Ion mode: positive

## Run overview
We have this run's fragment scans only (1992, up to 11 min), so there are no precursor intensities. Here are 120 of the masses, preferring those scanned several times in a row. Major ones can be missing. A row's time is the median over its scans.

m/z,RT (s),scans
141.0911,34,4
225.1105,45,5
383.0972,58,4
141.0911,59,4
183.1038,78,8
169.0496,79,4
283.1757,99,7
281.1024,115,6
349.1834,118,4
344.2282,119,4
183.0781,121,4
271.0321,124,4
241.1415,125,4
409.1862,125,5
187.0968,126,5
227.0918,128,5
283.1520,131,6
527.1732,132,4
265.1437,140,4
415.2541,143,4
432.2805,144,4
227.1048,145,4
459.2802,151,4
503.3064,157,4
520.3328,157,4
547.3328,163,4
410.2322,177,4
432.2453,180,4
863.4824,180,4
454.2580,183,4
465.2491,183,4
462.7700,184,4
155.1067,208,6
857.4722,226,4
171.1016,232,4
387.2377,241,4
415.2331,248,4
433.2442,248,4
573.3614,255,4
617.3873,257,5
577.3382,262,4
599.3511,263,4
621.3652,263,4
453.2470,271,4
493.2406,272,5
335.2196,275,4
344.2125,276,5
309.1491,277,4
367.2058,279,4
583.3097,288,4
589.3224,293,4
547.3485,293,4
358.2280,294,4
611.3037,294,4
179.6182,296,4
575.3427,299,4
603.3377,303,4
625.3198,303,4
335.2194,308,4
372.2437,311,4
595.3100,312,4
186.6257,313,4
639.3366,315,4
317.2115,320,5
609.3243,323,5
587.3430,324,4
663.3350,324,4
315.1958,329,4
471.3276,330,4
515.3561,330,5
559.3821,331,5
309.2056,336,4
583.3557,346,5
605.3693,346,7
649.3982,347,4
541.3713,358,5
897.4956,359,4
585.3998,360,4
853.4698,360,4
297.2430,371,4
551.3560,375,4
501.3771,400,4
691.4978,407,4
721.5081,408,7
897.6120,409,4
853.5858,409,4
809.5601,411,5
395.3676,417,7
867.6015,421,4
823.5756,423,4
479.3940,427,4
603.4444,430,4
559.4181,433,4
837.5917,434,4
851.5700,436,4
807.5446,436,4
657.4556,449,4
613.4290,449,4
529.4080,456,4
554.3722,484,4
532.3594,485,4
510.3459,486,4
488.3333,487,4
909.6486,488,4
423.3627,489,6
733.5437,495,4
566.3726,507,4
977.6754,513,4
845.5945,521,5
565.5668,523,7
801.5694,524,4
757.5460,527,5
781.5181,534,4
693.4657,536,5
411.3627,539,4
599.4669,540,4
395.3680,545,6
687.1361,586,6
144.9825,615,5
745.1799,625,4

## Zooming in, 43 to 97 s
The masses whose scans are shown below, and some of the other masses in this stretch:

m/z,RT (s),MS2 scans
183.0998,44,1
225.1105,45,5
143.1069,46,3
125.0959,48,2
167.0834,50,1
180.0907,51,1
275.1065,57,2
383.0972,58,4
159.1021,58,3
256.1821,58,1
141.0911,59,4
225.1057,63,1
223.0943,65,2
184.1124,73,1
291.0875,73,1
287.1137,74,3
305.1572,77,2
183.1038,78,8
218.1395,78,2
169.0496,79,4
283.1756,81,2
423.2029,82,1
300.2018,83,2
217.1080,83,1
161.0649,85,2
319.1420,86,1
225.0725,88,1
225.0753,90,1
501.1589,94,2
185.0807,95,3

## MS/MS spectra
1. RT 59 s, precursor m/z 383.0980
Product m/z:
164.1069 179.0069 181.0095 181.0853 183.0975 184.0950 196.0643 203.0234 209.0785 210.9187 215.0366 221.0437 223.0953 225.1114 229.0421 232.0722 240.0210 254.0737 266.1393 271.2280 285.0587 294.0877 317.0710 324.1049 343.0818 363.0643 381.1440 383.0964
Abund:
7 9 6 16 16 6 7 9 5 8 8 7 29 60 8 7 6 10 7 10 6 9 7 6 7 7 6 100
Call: Precursor loses C6H10O5 to 221.0437. Low-mass fragments fit 164.1069 C10H14NO+. No confident formula. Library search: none.

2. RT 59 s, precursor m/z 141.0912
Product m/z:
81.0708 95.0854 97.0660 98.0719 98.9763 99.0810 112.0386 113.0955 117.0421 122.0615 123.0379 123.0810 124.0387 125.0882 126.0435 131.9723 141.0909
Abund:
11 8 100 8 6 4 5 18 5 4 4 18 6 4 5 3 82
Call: Composition C8H13O2+; not identified further. A better scan would help confirm this.

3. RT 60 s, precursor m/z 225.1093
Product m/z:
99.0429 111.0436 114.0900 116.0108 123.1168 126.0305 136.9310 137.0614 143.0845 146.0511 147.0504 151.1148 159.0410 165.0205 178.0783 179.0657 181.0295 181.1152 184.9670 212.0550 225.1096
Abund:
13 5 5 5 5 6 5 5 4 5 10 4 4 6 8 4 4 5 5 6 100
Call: Ion formula probably C10H18NaO4+. A better scan would help confirm this.

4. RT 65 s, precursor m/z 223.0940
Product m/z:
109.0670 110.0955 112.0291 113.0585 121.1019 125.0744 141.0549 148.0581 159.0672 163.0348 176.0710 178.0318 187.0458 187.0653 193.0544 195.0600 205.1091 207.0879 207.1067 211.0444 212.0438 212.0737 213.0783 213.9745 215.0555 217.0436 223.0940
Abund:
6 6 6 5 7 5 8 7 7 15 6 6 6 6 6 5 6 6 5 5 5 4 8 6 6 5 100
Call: Ion formula probably C10H16NaO4+. A better scan would help confirm this.

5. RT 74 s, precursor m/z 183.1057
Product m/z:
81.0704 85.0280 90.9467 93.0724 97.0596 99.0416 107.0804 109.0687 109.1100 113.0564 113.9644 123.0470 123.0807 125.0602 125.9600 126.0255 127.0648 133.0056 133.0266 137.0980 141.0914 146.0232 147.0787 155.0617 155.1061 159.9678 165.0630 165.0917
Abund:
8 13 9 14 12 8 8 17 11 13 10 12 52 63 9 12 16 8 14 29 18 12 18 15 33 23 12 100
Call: No confident formula. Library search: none.

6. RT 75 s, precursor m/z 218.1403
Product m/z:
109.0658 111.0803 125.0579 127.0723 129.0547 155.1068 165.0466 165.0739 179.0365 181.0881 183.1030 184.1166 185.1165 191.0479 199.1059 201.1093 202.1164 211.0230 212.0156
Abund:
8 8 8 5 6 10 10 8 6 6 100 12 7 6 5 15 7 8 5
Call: Precursor loses H2O + NH3 to 183.1030. Low-mass fragments fit 155.1068 C9H15O2+, 129.0547 C6H9O3+, 111.0803 C7H11O+. No confident formula. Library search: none.

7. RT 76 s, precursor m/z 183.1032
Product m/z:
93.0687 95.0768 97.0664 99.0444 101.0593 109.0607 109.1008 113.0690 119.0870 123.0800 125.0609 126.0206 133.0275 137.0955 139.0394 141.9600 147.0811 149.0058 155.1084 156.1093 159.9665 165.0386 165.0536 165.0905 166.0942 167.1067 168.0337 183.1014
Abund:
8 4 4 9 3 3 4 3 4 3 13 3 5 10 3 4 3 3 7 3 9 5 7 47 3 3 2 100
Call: Precursor loses CO to 155.1084. Low-mass fragments fit 139.0394 C7H7O3+, 109.1008 C8H13+, 99.0444 C5H7O2+. No confident formula. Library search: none.

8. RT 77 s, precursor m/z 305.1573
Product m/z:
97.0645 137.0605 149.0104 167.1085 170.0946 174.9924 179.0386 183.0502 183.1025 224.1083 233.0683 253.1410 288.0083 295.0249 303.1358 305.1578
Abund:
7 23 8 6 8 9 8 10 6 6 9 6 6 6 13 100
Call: Ion formula probably C12H26NaO7+. This ion alone may not settle the call.

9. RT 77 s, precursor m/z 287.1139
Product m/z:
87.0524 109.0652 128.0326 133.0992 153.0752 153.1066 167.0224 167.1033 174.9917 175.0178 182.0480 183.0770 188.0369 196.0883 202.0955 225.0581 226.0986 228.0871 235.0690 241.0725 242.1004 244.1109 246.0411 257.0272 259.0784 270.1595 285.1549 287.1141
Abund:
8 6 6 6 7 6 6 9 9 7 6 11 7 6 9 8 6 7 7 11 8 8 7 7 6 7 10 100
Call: Ion formula probably C14H15N4O3+.

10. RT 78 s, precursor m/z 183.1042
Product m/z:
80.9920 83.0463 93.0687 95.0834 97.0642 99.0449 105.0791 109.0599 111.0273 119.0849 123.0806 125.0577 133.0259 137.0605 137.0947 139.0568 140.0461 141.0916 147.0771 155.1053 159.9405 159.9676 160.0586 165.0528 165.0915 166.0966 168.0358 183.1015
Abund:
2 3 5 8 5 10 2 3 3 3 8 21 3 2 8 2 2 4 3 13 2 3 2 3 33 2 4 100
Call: No confident formula. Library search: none.

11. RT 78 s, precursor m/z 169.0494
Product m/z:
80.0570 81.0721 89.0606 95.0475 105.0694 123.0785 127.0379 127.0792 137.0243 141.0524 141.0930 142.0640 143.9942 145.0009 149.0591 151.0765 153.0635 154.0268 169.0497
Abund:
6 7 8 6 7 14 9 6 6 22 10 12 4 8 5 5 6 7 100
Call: Ion formula probably C8H9O4+.

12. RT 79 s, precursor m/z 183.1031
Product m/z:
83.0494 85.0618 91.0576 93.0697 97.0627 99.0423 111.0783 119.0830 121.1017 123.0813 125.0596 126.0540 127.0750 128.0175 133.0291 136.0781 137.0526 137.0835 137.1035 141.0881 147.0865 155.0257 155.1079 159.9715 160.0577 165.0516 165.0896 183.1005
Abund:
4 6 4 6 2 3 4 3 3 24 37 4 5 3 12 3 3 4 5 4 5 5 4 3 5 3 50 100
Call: Precursor loses C2H4O2 to 123.0813. Low-mass fragments fit 127.0750 C7H11O2+, 125.0596 C7H9O2+, 93.0697 C7H9+, 83.0494 C5H7O+. No confident formula. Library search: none.

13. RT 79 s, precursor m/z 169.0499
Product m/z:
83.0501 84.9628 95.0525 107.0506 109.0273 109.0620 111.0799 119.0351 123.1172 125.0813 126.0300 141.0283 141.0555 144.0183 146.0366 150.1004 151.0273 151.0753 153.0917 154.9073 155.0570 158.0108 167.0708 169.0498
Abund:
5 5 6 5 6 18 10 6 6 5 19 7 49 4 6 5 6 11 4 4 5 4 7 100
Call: Ion C8H9O4+, likely [M+H]+ of C8H8O4; structure open.

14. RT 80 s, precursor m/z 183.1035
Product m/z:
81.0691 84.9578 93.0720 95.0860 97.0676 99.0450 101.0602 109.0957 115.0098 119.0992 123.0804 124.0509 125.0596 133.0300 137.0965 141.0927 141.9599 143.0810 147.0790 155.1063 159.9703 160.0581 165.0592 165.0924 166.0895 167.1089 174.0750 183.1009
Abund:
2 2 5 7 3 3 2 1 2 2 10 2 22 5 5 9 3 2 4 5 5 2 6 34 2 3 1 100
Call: Precursor loses H2O to 165.0924, C2H2O to 141.0927. Low-mass fragments fit 137.0965 C9H13O+, 125.0596 C7H9O2+, 123.0804 C8H11O+, 101.0602 C5H9O2+, 95.0860 C7H11+. No confident formula. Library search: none.

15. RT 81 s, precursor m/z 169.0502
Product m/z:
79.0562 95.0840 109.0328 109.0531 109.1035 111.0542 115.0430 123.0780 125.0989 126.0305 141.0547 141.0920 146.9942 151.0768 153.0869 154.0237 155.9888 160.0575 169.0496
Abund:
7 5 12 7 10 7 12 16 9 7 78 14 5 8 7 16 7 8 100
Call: Composition C8H9O4+; not identified further. A better scan would help confirm this.

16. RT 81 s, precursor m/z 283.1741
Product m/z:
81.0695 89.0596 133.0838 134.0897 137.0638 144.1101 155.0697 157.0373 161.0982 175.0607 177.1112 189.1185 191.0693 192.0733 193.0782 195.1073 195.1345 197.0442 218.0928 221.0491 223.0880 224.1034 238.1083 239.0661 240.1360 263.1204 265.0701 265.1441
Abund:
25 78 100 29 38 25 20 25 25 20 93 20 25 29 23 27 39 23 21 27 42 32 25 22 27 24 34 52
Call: Composition C12H27O7+; not identified further. A better scan would help confirm this.

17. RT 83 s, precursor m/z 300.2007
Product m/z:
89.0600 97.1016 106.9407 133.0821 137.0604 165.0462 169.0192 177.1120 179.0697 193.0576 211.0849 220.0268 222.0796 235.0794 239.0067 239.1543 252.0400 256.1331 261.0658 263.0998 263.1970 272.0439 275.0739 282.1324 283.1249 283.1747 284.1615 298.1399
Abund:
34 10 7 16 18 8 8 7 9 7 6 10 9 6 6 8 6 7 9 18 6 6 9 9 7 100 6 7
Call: [M+NH4]+ of C12H26O7; best candidate, uncertain: Hexaethylene glycol, OCCOCCOCCOCCOCCOCCO. A better scan would help confirm this. Estimated probability 0.52.
Peak formulas, by exact mass: m/z 89.0600 C4H9O2+ | m/z 97.1016 C7H13+ | m/z 137.0604 C8H9O2+ | m/z 283.1747 C12H27O7+ loss of NH3
Candidates for C12H26O7 [M+NH4]+, with the chance of each: Hexaethylene glycol, OCCOCCOCCOCCOCCOCCO (0.52) | other (0.48)

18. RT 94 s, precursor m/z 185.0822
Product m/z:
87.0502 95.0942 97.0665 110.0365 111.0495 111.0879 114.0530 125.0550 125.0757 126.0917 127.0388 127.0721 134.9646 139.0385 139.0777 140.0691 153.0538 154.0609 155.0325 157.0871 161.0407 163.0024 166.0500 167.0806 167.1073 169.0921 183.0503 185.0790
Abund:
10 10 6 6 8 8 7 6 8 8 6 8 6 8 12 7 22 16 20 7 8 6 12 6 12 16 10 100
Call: Precursor loses CO to 157.0871. Low-mass fragments fit 139.0385 C7H7O3+, 127.0388 C6H7O3+. No confident formula. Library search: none.

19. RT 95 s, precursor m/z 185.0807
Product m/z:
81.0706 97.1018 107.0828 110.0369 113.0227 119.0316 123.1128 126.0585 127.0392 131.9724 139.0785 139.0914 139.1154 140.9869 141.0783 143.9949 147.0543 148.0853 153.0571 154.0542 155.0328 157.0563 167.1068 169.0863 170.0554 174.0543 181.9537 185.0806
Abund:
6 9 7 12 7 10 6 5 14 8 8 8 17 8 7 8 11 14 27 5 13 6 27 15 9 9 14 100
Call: Ion C9H13O4+, likely [M+H]+ of C9H12O4; structure open.

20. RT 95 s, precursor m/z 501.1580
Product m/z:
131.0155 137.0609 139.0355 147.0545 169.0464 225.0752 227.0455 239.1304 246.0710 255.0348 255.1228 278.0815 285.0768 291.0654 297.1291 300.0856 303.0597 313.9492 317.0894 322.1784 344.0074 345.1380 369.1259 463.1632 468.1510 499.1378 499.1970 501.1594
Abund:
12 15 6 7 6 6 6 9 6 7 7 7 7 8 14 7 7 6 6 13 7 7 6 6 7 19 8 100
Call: Ion formula probably C20H30NaO13+. A better scan would help confirm this.

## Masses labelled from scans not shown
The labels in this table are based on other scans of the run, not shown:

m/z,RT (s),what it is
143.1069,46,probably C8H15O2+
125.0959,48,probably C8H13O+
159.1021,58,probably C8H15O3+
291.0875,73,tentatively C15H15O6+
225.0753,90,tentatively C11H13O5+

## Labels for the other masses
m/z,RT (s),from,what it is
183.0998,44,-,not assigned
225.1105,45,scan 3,tentatively C10H18NaO4+
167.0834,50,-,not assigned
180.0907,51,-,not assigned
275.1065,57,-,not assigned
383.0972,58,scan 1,not assigned
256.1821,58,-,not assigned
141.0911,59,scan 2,probably C8H13O2+
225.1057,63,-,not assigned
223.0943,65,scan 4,tentatively C10H16NaO4+
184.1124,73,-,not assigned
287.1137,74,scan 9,tentatively C14H15N4O3+
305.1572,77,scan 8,tentatively C12H26NaO7+
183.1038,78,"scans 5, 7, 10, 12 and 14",not assigned
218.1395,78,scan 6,not assigned
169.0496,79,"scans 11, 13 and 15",probably C8H8O4 [M+H]+
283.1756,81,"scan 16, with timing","probably [M+H]+ of the molecule that gives 300.2018 (tentatively Hexaethylene glycol), usually a lab contaminant"
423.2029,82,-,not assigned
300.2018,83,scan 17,"tentatively Hexaethylene glycol, C12H26O7 [M+NH4]+, usually a lab contaminant"
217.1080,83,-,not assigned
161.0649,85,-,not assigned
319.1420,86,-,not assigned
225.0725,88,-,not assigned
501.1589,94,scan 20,tentatively C20H30NaO13+
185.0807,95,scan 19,probably C9H12O4 [M+H]+

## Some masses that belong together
- At 83 s, 2 masses probably come from one molecule, tentatively Hexaethylene glycol (C12H26O7), usually a lab contaminant: 300.2018 [M+NH4]+ and 283.1756 [M+H]+.